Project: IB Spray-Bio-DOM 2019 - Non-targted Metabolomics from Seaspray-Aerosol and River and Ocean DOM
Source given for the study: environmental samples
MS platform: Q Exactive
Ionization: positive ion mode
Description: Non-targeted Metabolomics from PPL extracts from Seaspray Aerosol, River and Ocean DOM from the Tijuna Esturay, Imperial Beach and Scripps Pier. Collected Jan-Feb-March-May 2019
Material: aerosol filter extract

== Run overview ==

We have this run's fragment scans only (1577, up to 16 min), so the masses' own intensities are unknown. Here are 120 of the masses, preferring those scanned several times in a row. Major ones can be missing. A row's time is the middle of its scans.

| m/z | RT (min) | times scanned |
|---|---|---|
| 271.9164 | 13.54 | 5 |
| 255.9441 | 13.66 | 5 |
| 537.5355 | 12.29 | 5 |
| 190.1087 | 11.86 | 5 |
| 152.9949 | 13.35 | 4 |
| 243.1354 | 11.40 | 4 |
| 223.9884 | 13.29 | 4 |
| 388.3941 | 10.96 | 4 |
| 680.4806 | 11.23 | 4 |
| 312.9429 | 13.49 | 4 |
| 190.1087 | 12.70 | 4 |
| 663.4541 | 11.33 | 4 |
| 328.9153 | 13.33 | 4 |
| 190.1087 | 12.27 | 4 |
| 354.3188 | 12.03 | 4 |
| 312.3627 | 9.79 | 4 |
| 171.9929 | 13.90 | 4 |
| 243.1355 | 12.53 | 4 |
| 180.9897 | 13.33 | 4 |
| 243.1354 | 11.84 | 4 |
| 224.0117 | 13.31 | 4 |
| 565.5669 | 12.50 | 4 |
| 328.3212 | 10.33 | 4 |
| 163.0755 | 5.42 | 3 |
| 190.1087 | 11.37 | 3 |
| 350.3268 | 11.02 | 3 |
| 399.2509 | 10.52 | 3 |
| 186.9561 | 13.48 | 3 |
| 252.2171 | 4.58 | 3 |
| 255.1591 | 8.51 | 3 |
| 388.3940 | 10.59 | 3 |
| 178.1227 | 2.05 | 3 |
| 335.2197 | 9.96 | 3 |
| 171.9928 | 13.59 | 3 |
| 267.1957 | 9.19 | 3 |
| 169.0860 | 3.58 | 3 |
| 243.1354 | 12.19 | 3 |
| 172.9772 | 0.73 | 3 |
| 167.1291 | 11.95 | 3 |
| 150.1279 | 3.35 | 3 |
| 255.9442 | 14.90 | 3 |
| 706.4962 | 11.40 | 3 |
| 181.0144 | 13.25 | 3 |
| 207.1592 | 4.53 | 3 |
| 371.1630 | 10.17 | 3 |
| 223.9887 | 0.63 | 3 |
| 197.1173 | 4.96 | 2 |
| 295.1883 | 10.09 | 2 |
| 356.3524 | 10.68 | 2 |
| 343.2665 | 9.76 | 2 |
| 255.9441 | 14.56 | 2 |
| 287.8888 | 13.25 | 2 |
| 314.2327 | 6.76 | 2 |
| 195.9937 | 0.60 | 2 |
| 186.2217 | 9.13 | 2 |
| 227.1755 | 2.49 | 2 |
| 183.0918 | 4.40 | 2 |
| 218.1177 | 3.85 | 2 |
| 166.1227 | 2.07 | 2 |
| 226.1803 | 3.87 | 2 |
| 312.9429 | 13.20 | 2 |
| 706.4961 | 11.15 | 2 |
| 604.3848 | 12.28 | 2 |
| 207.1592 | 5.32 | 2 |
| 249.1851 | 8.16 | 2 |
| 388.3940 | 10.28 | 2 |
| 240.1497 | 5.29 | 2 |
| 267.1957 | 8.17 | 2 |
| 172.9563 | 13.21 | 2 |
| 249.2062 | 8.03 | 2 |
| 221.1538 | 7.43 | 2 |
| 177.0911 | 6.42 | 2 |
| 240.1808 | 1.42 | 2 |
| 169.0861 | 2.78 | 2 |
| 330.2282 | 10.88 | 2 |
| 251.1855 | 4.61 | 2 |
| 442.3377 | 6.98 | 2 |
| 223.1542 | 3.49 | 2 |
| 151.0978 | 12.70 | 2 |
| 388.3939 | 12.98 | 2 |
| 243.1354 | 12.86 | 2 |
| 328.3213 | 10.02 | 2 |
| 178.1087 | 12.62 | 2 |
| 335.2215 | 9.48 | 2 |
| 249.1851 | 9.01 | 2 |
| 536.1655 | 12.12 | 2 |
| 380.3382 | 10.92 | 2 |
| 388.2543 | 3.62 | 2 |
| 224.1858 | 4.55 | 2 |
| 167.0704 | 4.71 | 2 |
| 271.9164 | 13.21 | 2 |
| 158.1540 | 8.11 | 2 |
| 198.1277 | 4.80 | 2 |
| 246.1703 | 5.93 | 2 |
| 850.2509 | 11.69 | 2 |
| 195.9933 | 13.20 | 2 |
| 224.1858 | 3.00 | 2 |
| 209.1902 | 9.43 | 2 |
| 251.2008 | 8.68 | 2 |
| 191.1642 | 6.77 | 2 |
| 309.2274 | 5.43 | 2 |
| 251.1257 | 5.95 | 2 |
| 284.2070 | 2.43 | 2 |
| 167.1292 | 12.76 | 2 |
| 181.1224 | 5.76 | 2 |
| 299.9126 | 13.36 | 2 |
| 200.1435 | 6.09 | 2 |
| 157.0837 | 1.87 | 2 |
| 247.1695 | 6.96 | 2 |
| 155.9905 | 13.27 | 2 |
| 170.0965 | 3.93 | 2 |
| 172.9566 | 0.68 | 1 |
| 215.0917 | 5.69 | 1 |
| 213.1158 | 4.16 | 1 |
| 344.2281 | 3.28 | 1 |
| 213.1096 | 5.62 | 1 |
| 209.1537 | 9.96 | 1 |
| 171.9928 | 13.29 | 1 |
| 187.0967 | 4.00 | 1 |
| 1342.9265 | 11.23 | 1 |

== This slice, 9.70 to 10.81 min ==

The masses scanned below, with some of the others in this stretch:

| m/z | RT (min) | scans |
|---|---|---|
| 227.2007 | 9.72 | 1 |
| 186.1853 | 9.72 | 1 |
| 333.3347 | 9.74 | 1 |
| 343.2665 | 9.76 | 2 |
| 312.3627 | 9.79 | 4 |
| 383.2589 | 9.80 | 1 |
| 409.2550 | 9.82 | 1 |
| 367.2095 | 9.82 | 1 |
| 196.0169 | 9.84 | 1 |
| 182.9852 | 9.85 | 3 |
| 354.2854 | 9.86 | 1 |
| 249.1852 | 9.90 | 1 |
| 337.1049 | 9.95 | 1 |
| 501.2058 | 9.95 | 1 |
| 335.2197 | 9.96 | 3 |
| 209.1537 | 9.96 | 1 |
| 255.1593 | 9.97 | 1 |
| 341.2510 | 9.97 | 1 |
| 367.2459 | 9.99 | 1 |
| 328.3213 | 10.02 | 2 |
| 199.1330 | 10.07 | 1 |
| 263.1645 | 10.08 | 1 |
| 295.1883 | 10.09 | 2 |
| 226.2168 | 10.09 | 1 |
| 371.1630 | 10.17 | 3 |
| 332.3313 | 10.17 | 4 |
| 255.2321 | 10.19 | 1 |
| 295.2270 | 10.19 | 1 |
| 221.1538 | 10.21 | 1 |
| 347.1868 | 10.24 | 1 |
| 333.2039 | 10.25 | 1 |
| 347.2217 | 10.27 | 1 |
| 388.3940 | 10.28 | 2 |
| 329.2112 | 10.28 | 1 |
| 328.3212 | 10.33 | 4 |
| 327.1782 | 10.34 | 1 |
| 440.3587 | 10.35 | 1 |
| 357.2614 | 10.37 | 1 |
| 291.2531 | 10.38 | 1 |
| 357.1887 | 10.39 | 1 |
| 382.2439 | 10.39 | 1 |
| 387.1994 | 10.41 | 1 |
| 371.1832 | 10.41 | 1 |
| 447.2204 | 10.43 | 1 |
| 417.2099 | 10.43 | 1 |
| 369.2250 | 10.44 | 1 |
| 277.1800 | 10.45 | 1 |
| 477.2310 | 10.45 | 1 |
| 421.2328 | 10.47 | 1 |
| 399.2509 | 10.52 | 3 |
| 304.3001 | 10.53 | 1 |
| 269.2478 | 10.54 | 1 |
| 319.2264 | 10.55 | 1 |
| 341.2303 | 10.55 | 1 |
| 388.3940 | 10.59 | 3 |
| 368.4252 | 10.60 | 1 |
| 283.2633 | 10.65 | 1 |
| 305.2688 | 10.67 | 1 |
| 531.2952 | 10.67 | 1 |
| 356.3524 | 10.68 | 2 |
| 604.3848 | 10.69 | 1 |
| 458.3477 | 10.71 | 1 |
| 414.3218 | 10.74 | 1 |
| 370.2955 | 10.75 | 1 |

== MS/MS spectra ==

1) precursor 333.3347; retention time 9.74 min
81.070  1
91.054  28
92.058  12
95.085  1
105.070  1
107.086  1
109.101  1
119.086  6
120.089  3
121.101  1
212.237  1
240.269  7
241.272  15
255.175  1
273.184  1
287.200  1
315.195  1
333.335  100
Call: [M]+ of C23H42N; a weak lead is Benzyl-dimethyl-tetradecylammonium, CCCCCCCCCCCCCC[N+](C)(C)Cc1ccccc1 or something close to it. What was isolated is the M+1 isotope of that ion. Estimated probability 0.67.

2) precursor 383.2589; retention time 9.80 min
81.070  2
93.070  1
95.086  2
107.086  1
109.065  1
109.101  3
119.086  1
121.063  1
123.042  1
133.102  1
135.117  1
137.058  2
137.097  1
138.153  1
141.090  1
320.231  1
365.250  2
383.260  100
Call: Fragments with one fitting formula: 135.117 C10H15+, 133.102 C10H13+, 119.086 C9H11+, 109.101 C8H13+, 109.065 C7H9O+, 107.086 C8H11+, 95.086 C7H11+, 93.070 C7H9+, 81.070 C6H9+.

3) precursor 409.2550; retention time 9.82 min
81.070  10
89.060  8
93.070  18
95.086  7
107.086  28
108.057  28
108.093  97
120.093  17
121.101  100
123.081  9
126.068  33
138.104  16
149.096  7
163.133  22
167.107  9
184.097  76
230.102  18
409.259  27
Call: Fragments with one fitting formula: 167.107 C10H15O2+, 163.133 C8H19O3+, 149.096 C10H13O+, 123.081 C8H11O+, 121.101 C9H13+, 107.086 C8H11+, 95.086 C7H11+, 93.070 C7H9+, 89.060 C4H9O2+, 81.070 C6H9+. Candidate ion formulas, none certain: C18H37N2O8+ 0.20.

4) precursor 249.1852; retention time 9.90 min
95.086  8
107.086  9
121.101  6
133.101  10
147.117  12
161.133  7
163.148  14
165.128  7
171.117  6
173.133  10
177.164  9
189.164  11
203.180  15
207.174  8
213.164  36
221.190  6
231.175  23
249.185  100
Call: C16H25O2+; most likely C16H24O2 as [M+H]+. No structure assigned. Estimated probability 0.77.
Assigned peaks: m/z 95.086 C7H11+; m/z 107.086 C8H11+; m/z 121.101 C9H13+; m/z 133.101 C10H13+; m/z 147.117 C11H15+; m/z 161.133 C12H17+ (loss of C4H8O2); m/z 163.148 C12H19+ (loss of C4H6O2); m/z 165.128 C11H17O+ (loss of C5H8O); m/z 171.117 C13H15+; m/z 173.133 C13H17+ (loss of C3H8O2); m/z 177.164 C13H21+ (loss of C3H4O2); m/z 189.164 C14H21+ (loss of C2H4O2); m/z 203.180 C15H23+ (loss of CH2O2); m/z 207.174 C14H23O+ (loss of C2H2O); m/z 213.164 C16H21+ (loss of 2 H2O); m/z 221.190 C15H25O+ (loss of CO); m/z 231.175 C16H23O+ (loss of H2O); m/z 249.185 precursor

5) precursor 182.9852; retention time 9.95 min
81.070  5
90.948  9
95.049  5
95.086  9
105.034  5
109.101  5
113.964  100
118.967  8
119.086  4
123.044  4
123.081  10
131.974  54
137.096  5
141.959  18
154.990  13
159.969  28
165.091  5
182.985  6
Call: Likely inorganic or metal-containing ion. This scan alone may not settle the call. Estimated probability 0.78.

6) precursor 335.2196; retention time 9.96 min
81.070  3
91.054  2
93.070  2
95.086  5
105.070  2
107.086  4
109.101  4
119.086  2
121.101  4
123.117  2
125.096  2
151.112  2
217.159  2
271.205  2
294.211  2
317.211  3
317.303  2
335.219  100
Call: Best ion formula, uncertain: C18H32NaO4+. This scan alone may not settle the call. Estimated probability 0.76.
Assigned peaks: m/z 81.070 C6H9+; m/z 91.054 C7H7+; m/z 93.070 C7H9+; m/z 95.086 C7H11+; m/z 105.070 C8H9+; m/z 107.086 C8H11+; m/z 109.101 C8H13+; m/z 119.086 C9H11+; m/z 121.101 C9H13+; m/z 123.117 C9H15+; m/z 125.096 C8H13O+; m/z 151.112 C10H15O+; m/z 217.159 C15H21O+; m/z 335.219 precursor

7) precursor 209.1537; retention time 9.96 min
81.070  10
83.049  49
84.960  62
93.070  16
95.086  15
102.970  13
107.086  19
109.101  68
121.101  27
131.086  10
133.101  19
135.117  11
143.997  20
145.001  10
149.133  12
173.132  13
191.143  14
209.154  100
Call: The ion is C13H21O2+. Estimated probability 0.99.
Assigned peaks: m/z 81.070 C6H9+; m/z 83.049 C5H7O+; m/z 93.070 C7H9+; m/z 95.086 C7H11+; m/z 107.086 C8H11+; m/z 109.101 C8H13+; m/z 121.101 C9H13+ (loss of C4H8O2); m/z 131.086 C10H11+; m/z 133.101 C10H13+ (loss of C3H8O2); m/z 135.117 C10H15+ (loss of C3H6O2); m/z 149.133 C11H17+ (loss of C2H4O2); m/z 173.132 C13H17+ (loss of 2 H2O); m/z 191.143 C13H19O+ (loss of H2O); m/z 209.154 precursor

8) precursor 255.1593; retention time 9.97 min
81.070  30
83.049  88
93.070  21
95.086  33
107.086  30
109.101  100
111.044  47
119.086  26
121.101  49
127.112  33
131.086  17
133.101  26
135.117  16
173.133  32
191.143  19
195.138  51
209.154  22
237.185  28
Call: The ion is C14H23O4+. Estimated probability 0.90.
Assigned peaks: m/z 81.070 C6H9+; m/z 83.049 C5H7O+; m/z 93.070 C7H9+; m/z 95.086 C7H11+; m/z 107.086 C8H11+; m/z 109.101 C8H13+; m/z 111.044 C6H7O2+; m/z 119.086 C9H11+; m/z 121.101 C9H13+; m/z 127.112 C8H15O+; m/z 131.086 C10H11+; m/z 133.101 C10H13+; m/z 135.117 C10H15+; m/z 173.133 C13H17+; m/z 191.143 C13H19O+ (loss of CH2O2 + H2O); m/z 195.138 C12H19O2+ (loss of C2H4O2); m/z 209.154 C13H21O2+ (loss of CH2O2)

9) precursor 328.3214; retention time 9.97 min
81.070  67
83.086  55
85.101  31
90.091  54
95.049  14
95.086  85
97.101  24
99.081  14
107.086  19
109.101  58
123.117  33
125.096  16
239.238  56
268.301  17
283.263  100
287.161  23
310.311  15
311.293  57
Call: [M+H]+ of C20H41NO2; a weak lead is (2-amino-2-methylpropyl) hexadecanoate, CCCCCCCCCCCCCCCC(=O)OCC(C)(C)N or something close to it. Estimated probability 0.65.
Assigned peaks: m/z 81.070 C6H9+; m/z 83.086 C6H11+; m/z 85.101 C6H13+; m/z 90.091 C4H12NO+; m/z 95.049 C6H7O+; m/z 95.086 C7H11+; m/z 97.101 C7H13+; m/z 99.081 C6H11O+; m/z 107.086 C8H11+; m/z 109.101 C8H13+; m/z 123.117 C9H15+; m/z 125.096 C8H13O+; m/z 239.238 C16H31O+ (loss of C4H11NO); m/z 268.301 C18H38N+ (loss of C2H4O2); m/z 283.263 C18H35O2+ (loss of C2H7N); m/z 310.311 C20H40NO+ (loss of H2O)

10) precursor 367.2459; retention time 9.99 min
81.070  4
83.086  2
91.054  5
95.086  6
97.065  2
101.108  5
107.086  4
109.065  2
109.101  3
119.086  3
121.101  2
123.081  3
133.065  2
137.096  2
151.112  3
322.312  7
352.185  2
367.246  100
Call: Best ion formula, uncertain: C19H36NaO5+. Another ion of the same compound would help confirm this. Estimated probability 0.62.
Assigned peaks: m/z 81.070 C6H9+; m/z 83.086 C6H11+; m/z 91.054 C7H7+; m/z 95.086 C7H11+; m/z 97.065 C6H9O+; m/z 107.086 C8H11+; m/z 109.065 C7H9O+; m/z 109.101 C8H13+; m/z 119.086 C9H11+; m/z 121.101 C9H13+; m/z 123.081 C8H11O+; m/z 133.065 C9H9O+; m/z 137.096 C9H13O+; m/z 151.112 C10H15O+; m/z 367.246 precursor

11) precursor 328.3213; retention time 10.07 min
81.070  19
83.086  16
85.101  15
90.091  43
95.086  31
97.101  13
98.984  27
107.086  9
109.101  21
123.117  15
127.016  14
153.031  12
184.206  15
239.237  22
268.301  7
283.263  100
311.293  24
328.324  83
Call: Losses from the precursor: C2H7N to 283.263. Candidate ion formulas, none certain: C20H42NO2+ 0.85. The first would be C20H41NO2 as [M+H]+. Assuming C20H42NO2+: assigned ions: 283.263 C18H35O2+, 239.237 C16H31O+, 184.206 C12H26N+, 123.117 C9H15+, 109.101 C8H13+, 107.086 C8H11+, 97.101 C7H13+, 95.086 C7H11+, 90.091 C4H12NO+, 85.101 C6H13+, 83.086 C6H11+, 81.070 C6H9+.

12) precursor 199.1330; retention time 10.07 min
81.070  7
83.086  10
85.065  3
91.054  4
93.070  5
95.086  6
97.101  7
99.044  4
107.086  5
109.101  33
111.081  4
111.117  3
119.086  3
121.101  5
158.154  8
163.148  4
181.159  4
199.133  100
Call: The ion is C11H19O3+. Estimated probability 1.00.
Assigned peaks: m/z 81.070 C6H9+; m/z 83.086 C6H11+; m/z 85.065 C5H9O+; m/z 91.054 C7H7+; m/z 93.070 C7H9+; m/z 95.086 C7H11+; m/z 97.101 C7H13+; m/z 99.044 C5H7O2+; m/z 107.086 C8H11+ (loss of C3H8O3); m/z 109.101 C8H13+ (loss of C3H6O3); m/z 111.081 C7H11O+ (loss of C4H8O2); m/z 111.117 C8H15+ (loss of C3H4O3); m/z 119.086 C9H11+; m/z 121.101 C9H13+ (loss of C2H6O3); m/z 199.133 precursor

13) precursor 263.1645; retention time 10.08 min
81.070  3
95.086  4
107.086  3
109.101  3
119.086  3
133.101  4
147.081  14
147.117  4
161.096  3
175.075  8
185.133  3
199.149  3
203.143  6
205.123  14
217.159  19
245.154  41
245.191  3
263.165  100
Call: C16H23O3+; most likely C16H22O3 as [M+H]+. No structure assigned. Estimated probability 0.93.
Assigned peaks: m/z 81.070 C6H9+; m/z 95.086 C7H11+; m/z 107.086 C8H11+; m/z 109.101 C8H13+; m/z 119.086 C9H11+; m/z 133.101 C10H13+; m/z 147.081 C10H11O+; m/z 147.117 C11H15+; m/z 161.096 C11H13O+; m/z 175.075 C11H11O2+ (loss of C5H12O); m/z 185.133 C14H17+ (loss of C2H6O3); m/z 199.149 C15H19+ (loss of CH2O2 + H2O); m/z 203.143 C14H19O+ (loss of C2H4O2); m/z 205.123 C13H17O2+ (loss of C3H6O); m/z 217.159 C15H21O+ (loss of CH2O2); m/z 245.154 C16H21O2+ (loss of H2O); m/z 263.165 precursor

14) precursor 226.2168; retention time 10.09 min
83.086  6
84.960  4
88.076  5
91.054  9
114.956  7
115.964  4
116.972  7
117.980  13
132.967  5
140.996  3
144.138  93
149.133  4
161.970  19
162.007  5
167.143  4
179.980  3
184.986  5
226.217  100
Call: C14H28NO+; most likely C14H27NO as [M+H]+. No structure assigned. Estimated probability 0.81.
Assigned peaks: m/z 83.086 C6H11+; m/z 88.076 C4H10NO+; m/z 91.054 C7H7+; m/z 144.138 C8H18NO+ (loss of C6H10); m/z 226.217 precursor
Candidates for C14H27NO [M+H]+, with the chance of each: N-cyclohexyloctanamide, CCCCCCCC(=O)NC1CCCCC1, p=0.09; N-cyclohexyl-N-methylheptanamide, CCCCCCC(=O)N(C)C1CCCCC1, p=0.04; other, p=0.87

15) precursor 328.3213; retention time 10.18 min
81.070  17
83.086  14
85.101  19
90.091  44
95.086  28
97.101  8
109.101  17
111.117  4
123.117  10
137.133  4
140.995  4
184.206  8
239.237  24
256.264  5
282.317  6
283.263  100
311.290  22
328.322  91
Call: C20H42NO2+; most likely C20H41NO2 as [M+H]+. No structure assigned. Estimated probability 0.93.
Assigned peaks: m/z 81.070 C6H9+; m/z 83.086 C6H11+; m/z 85.101 C6H13+; m/z 90.091 C4H12NO+; m/z 95.086 C7H11+; m/z 97.101 C7H13+; m/z 109.101 C8H13+; m/z 111.117 C8H15+; m/z 123.117 C9H15+; m/z 137.133 C10H17+; m/z 184.206 C12H26N+; m/z 239.237 C16H31O+ (loss of C4H11NO); m/z 256.264 C16H34NO+ (loss of C4H8O); m/z 282.317 C19H40N+ (loss of CH2O2); m/z 283.263 C18H35O2+ (loss of C2H7N); m/z 328.322 precursor
Candidates for C20H41NO2 [M+H]+, with the chance of each: 1-(dimethylamino)ethyl hexadecanoate, CCCCCCCCCCCCCCCC(=O)OC(C)N(C)C, p=0.08; (2-amino-2-methylpropyl) hexadecanoate, CCCCCCCCCCCCCCCC(=O)OCC(C)(C)N, p=0.07; other, p=0.85

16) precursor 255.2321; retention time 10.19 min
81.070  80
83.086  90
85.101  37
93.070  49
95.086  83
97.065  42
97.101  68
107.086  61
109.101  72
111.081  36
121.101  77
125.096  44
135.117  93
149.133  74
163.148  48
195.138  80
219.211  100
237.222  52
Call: The ion is C16H31O2+. Estimated probability 1.00. Class: Fatty Acyls.
Assigned peaks: m/z 81.070 C6H9+; m/z 83.086 C6H11+; m/z 85.101 C6H13+; m/z 93.070 C7H9+; m/z 95.086 C7H11+; m/z 97.065 C6H9O+; m/z 97.101 C7H13+; m/z 107.086 C8H11+; m/z 109.101 C8H13+; m/z 111.081 C7H11O+; m/z 121.101 C9H13+; m/z 125.096 C8H13O+; m/z 135.117 C10H15+; m/z 219.211 C16H27+ (loss of 2 H2O); m/z 237.222 C16H29O+ (loss of H2O)

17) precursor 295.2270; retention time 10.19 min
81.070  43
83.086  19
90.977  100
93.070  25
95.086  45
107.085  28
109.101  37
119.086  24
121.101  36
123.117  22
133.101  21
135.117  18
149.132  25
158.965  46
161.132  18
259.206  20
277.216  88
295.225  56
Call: C18H31O3+; most likely C18H30O3 as [M+H]+. No structure assigned. Estimated probability 0.80.
Assigned peaks: m/z 81.070 C6H9+; m/z 83.086 C6H11+; m/z 93.070 C7H9+; m/z 95.086 C7H11+; m/z 107.085 C8H11+; m/z 109.101 C8H13+; m/z 119.086 C9H11+; m/z 121.101 C9H13+; m/z 123.117 C9H15+; m/z 133.101 C10H13+; m/z 135.117 C10H15+; m/z 149.132 C11H17+; m/z 161.132 C12H17+; m/z 259.206 C18H27O+ (loss of 2 H2O); m/z 277.216 C18H29O2+ (loss of H2O); m/z 295.225 precursor

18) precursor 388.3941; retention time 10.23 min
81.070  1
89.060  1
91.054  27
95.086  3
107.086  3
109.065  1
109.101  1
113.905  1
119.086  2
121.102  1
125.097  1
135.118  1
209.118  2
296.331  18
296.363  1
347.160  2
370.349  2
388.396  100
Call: [M]+ of C27H50N: N-Benzyldimethylstearyl ammonium, CCCCCCCCCCCCCCCCCC[N+](C)(C)Cc1ccccc1, or an isomer much like it. Estimated probability 0.92. Class: Benzene and substituted derivatives.
Assigned peaks: m/z 81.070 C6H9+; m/z 91.054 C7H7+; m/z 95.086 C7H11+; m/z 107.086 C8H11+; m/z 109.101 C8H13+; m/z 119.086 C9H11+; m/z 135.118 C10H15+; m/z 296.331 C20H42N+ (loss of C7H8); m/z 388.396 precursor

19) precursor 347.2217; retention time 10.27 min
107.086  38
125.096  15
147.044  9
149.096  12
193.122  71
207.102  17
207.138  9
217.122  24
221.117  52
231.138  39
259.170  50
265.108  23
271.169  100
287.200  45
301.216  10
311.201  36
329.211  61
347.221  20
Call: The ion is C21H31O4+. Estimated probability 1.00.
Assigned peaks: m/z 107.086 C8H11+; m/z 125.096 C8H13O+; m/z 147.044 C9H7O2+; m/z 149.096 C10H13O+; m/z 193.122 C12H17O2+; m/z 207.102 C12H15O3+; m/z 207.138 C13H19O2+; m/z 217.122 C14H17O2+; m/z 221.117 C13H17O3+; m/z 231.138 C15H19O2+; m/z 259.170 C17H23O2+ (loss of C4H8O2); m/z 271.169 C18H23O2+ (loss of C3H8O2); m/z 287.200 C19H27O2+ (loss of C2H4O2); m/z 301.216 C20H29O2+ (loss of CH2O2); m/z 311.201 C21H27O2+ (loss of 2 H2O); m/z 329.211 C21H29O3+ (loss of H2O); m/z 347.221 precursor

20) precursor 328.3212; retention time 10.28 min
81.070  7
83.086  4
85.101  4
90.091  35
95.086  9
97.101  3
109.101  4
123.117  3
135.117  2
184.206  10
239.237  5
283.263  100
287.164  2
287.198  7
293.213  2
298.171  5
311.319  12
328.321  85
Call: C20H42NO2+; most likely C20H41NO2 as [M+H]+. No structure assigned. Estimated probability 0.96.
Assigned peaks: m/z 81.070 C6H9+; m/z 90.091 C4H12NO+; m/z 95.086 C7H11+; m/z 109.101 C8H13+; m/z 184.206 C12H26N+; m/z 239.237 C16H31O+ (loss of C4H11NO); m/z 283.263 C18H35O2+ (loss of C2H7N); m/z 328.321 precursor
Candidates for C20H41NO2 [M+H]+, with the chance of each: 1-(dimethylamino)ethyl hexadecanoate, CCCCCCCCCCCCCCCC(=O)OC(C)N(C)C, p=0.08; (2-amino-2-methylpropyl) hexadecanoate, CCCCCCCCCCCCCCCC(=O)OCC(C)(C)N, p=0.07; other, p=0.85

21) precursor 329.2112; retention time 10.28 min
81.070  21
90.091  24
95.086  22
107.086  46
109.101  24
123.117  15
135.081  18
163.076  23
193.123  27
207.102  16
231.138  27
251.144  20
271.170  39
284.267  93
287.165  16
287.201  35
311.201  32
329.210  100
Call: The ion is C21H29O3+. Estimated probability 1.00.
Assigned peaks: m/z 81.070 C6H9+; m/z 95.086 C7H11+; m/z 107.086 C8H11+; m/z 109.101 C8H13+; m/z 123.117 C9H15+; m/z 135.081 C9H11O+; m/z 163.076 C10H11O2+; m/z 193.123 C12H17O2+; m/z 207.102 C12H15O3+; m/z 231.138 C15H19O2+ (loss of C6H10O); m/z 251.144 C18H19O+; m/z 271.170 C18H23O2+ (loss of C3H6O); m/z 287.165 C18H23O3+ (loss of C3H6); m/z 287.201 C19H27O2+ (loss of C2H2O); m/z 311.201 C21H27O2+ (loss of H2O); m/z 329.210 precursor

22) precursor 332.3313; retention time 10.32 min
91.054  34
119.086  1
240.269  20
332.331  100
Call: [M]+ of C23H42N: Benzyl-dimethyl-tetradecylammonium, CCCCCCCCCCCCCC[N+](C)(C)Cc1ccccc1, or an isomer much like it. Estimated probability 0.99. Class: Benzene and substituted derivatives.
Assigned peaks: m/z 91.054 C7H7+; m/z 240.269 C16H34N+ (loss of C7H8); m/z 332.331 precursor

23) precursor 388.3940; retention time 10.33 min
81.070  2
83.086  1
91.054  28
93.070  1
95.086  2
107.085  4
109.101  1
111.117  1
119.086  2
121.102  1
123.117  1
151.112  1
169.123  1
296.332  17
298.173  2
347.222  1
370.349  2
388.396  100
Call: [M]+ of C27H50N; probably N-Benzyldimethylstearyl ammonium, CCCCCCCCCCCCCCCCCC[N+](C)(C)Cc1ccccc1 or a near isomer. Estimated probability 0.89. Class: Benzene and substituted derivatives.
Assigned peaks: m/z 81.070 C6H9+; m/z 83.086 C6H11+; m/z 91.054 C7H7+; m/z 95.086 C7H11+; m/z 107.085 C8H11+; m/z 109.101 C8H13+; m/z 119.086 C9H11+; m/z 121.102 C9H13+; m/z 123.117 C9H15+; m/z 296.332 C20H42N+ (loss of C7H8); m/z 388.396 precursor

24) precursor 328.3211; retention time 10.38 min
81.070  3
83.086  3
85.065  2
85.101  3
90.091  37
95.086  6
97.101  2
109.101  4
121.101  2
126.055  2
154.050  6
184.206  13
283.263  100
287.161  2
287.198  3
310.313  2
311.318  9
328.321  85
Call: C20H42NO2+; most likely C20H41NO2 as [M+H]+. No structure assigned. Estimated probability 0.96.
Assigned peaks: m/z 90.091 C4H12NO+; m/z 95.086 C7H11+; m/z 109.101 C8H13+; m/z 184.206 C12H26N+; m/z 283.263 C18H35O2+ (loss of C2H7N); m/z 328.321 precursor
Candidates for C20H41NO2 [M+H]+, with the chance of each: 1-(dimethylamino)ethyl hexadecanoate, CCCCCCCCCCCCCCCC(=O)OC(C)N(C)C, p=0.08; (2-amino-2-methylpropyl) hexadecanoate, CCCCCCCCCCCCCCCC(=O)OCC(C)(C)N, p=0.07; other, p=0.85

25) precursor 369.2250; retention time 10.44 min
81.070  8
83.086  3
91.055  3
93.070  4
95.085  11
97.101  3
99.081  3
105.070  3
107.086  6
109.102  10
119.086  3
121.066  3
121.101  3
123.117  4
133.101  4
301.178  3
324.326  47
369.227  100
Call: Best ion formula, uncertain: C18H34NaO6+. Another ion of the same compound would help confirm this.

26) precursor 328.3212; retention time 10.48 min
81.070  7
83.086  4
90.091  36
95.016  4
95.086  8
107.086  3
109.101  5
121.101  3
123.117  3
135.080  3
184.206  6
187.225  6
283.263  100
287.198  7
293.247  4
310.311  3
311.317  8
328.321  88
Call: C20H42NO2+; most likely C20H41NO2 as [M+H]+. No structure assigned. Estimated probability 0.95.
Assigned peaks: m/z 81.070 C6H9+; m/z 83.086 C6H11+; m/z 90.091 C4H12NO+; m/z 95.086 C7H11+; m/z 109.101 C8H13+; m/z 184.206 C12H26N+; m/z 283.263 C18H35O2+ (loss of C2H7N); m/z 328.321 precursor
Candidates for C20H41NO2 [M+H]+, with the chance of each: 1-(dimethylamino)ethyl hexadecanoate, CCCCCCCCCCCCCCCC(=O)OC(C)N(C)C, p=0.08; (2-amino-2-methylpropyl) hexadecanoate, CCCCCCCCCCCCCCCC(=O)OCC(C)(C)N, p=0.07; other, p=0.85

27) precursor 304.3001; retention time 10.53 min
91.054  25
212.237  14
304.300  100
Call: [M]+ of C21H38N: Benzododecinium, CCCCCCCCCCCC[N+](C)(C)Cc1ccccc1, or an isomer much like it. Estimated probability 0.97. Class: Benzene and substituted derivatives.
Assigned peaks: m/z 91.054 C7H7+; m/z 212.237 C14H30N+ (loss of C7H8); m/z 304.300 precursor

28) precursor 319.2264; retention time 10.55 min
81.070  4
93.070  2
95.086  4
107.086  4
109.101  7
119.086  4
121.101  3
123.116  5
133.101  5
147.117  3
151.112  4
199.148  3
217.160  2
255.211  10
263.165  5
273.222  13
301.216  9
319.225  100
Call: The ion is C20H31O3+. Estimated probability 1.00. Class: Prenol lipids.
Assigned peaks: m/z 81.070 C6H9+; m/z 93.070 C7H9+; m/z 95.086 C7H11+; m/z 107.086 C8H11+; m/z 109.101 C8H13+; m/z 119.086 C9H11+; m/z 121.101 C9H13+; m/z 123.116 C9H15+; m/z 133.101 C10H13+; m/z 147.117 C11H15+; m/z 151.112 C10H15O+; m/z 199.148 C15H19+; m/z 217.160 C15H21O+; m/z 255.211 C19H27+ (loss of CH2O2 + H2O); m/z 263.165 C16H23O3+ (loss of C4H8); m/z 273.222 C19H29O+ (loss of CH2O2); m/z 301.216 C20H29O2+ (loss of H2O); m/z 319.225 precursor

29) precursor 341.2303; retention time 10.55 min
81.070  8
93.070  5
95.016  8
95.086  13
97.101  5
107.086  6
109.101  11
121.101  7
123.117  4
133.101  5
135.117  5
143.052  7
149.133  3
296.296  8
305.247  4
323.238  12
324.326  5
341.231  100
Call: C17H34NaO5+; most likely C17H34O5 as [M+Na]+. No structure assigned. Another ion of the same compound would help confirm this. Estimated probability 0.73.
Assigned peaks: m/z 81.070 C6H9+; m/z 93.070 C7H9+; m/z 95.086 C7H11+; m/z 97.101 C7H13+; m/z 107.086 C8H11+; m/z 109.101 C8H13+; m/z 121.101 C9H13+; m/z 123.117 C9H15+; m/z 133.101 C10H13+; m/z 135.117 C10H15+; m/z 149.133 C11H17+; m/z 341.231 precursor

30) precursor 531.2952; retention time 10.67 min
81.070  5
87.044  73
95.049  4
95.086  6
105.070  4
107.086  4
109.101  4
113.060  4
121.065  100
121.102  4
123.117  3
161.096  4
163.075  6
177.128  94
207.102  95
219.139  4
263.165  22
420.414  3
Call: [M+H]+ of C30H42O8, probably Cc1cc(CCC(=O)OCCOCCOCCOC(=O)CCc2cc(C)c(O)c(C(C)(C)C)c2)ccc1O. Estimated probability 0.71. Class: Benzene and substituted derivatives.
Assigned peaks: m/z 81.070 C6H9+; m/z 87.044 C4H7O2+; m/z 95.086 C7H11+; m/z 105.070 C8H9+; m/z 113.060 C6H9O2+; m/z 121.065 C8H9O+; m/z 121.102 C9H13+; m/z 163.075 C10H11O2+; m/z 177.128 C12H17O+; m/z 207.102 C12H15O3+; m/z 263.165 C16H23O3+
Candidates for C30H42O8 [M+H]+, with the chance of each: Cc1cc(CCC(=O)OCCOCCOCCOC(=O)CCc2cc(C)c(O)c(C(C)(C)C)c2)ccc1O, p=0.71; other, p=0.29

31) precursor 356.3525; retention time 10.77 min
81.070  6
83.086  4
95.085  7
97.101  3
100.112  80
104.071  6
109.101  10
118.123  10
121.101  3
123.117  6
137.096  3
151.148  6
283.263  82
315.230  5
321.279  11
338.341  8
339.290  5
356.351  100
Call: [M+H]+ of C22H45NO2; probably 2-(diethylamino)ethyl hexadecanoate, CCCCCCCCCCCCCCCC(=O)OCCN(CC)CC or a near isomer. Estimated probability 0.70. Class: Fatty Acyls.
Assigned peaks: m/z 81.070 C6H9+; m/z 83.086 C6H11+; m/z 95.085 C7H11+; m/z 100.112 C6H14N+; m/z 104.071 C4H10NO2+; m/z 109.101 C8H13+; m/z 118.123 C6H16NO+; m/z 121.101 C9H13+; m/z 123.117 C9H15+; m/z 151.148 C11H19+; m/z 283.263 C18H35O2+ (loss of C4H11N); m/z 356.351 precursor

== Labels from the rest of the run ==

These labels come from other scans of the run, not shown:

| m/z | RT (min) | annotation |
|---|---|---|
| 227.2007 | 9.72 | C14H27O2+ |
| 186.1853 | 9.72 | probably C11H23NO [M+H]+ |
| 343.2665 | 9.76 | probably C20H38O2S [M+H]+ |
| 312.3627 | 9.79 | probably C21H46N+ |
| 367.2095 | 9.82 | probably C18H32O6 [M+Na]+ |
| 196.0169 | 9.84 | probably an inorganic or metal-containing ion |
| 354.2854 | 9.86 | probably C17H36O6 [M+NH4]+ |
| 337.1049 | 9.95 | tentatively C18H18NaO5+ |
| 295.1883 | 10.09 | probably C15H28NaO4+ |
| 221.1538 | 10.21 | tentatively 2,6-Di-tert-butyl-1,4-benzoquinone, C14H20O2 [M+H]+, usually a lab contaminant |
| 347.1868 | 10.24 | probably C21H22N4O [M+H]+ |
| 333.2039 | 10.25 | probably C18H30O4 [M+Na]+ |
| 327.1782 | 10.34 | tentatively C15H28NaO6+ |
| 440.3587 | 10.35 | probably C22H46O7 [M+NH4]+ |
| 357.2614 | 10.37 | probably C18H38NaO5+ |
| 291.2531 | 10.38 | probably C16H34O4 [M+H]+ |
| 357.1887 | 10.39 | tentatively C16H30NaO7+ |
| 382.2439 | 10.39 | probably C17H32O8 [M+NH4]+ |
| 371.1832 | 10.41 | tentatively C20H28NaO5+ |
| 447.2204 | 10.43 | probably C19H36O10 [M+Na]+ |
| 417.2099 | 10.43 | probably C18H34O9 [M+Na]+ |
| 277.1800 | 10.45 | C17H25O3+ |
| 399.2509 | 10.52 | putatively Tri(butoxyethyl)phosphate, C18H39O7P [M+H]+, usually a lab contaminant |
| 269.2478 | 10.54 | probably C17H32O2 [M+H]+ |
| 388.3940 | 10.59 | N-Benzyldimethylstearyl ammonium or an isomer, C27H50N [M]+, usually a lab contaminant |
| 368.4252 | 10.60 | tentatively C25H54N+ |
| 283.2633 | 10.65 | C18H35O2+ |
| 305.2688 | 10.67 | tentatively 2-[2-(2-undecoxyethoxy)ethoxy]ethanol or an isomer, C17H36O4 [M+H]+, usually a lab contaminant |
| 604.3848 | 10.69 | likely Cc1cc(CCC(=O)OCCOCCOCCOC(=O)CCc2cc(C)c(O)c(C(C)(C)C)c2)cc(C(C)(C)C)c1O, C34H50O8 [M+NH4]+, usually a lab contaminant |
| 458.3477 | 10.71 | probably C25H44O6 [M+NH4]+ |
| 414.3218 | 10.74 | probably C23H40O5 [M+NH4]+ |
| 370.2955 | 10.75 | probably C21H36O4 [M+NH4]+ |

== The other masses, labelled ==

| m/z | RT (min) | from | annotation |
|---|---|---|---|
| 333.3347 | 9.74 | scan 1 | perhaps an isotope peak of C23H42N+ |
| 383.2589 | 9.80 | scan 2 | not assigned |
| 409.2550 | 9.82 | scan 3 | not assigned |
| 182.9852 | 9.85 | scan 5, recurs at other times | probably an inorganic or metal-containing ion (perhaps background, or a peak's tail) |
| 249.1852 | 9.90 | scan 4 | probably C16H24O2 [M+H]+ |
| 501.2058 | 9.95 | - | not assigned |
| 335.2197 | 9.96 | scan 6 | tentatively C18H32NaO4+ |
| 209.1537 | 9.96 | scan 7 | C13H21O2+ |
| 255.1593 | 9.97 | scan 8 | C14H23O4+ |
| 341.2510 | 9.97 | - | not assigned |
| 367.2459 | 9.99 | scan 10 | tentatively C19H36NaO5+ |
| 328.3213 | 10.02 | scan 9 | tentatively (2-amino-2-methylpropyl) hexadecanoate or an isomer, C20H41NO2 [M+H]+, usually a lab contaminant |
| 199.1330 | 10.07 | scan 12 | C11H19O3+ |
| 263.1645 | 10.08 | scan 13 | probably C16H22O3 [M+H]+ |
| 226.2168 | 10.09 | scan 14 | probably C14H27NO [M+H]+ |
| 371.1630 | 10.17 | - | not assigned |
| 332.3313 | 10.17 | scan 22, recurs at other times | Benzyl-dimethyl-tetradecylammonium or an isomer, C23H42N [M]+, usually a lab contaminant (perhaps background, or a peak's tail) |
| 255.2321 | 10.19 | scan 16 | C16H31O2+ |
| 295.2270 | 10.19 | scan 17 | probably C18H30O3 [M+H]+ |
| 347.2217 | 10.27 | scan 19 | C21H31O4+ |
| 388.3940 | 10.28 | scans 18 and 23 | N-Benzyldimethylstearyl ammonium or an isomer, C27H50N [M]+, usually a lab contaminant |
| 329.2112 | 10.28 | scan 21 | C21H29O3+ |
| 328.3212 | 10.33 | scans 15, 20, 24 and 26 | probably C20H41NO2 [M+H]+ |
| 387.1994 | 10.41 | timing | probably [M+Na]+ of the molecule that gives 382.2439 (C17H32O8) |
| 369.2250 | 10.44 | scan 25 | tentatively C18H34NaO6+ |
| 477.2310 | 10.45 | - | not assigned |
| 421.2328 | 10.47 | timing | probably [M+Na]+ of the molecule that gives 399.2509 (putatively Tri(butoxyethyl)phosphate), usually a lab contaminant |
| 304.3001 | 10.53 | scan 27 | Benzododecinium or an isomer, C21H38N [M]+, usually a lab contaminant |
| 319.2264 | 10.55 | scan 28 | C20H31O3+ |
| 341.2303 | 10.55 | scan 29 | probably C17H34O5 [M+Na]+ |
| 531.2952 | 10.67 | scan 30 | likely Cc1cc(CCC(=O)OCCOCCOCCOC(=O)CCc2cc(C)c(O)c(C(C)(C)C)c2)ccc1O, C30H42O8 [M+H]+, usually a lab contaminant |
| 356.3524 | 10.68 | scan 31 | likely 2-(diethylamino)ethyl hexadecanoate or an isomer, C22H45NO2 [M+H]+, usually a lab contaminant |

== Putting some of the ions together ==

- At 10.39 min, 2 masses probably come from one molecule, C17H32O8: 382.2439 [M+NH4]+ and 387.1994 [M+Na]+.
- At 10.52 min, 2 masses probably come from one molecule, putatively Tri(butoxyethyl)phosphate (C18H39O7P), usually a lab contaminant: 399.2509 [M+H]+ and 421.2328 [M+Na]+.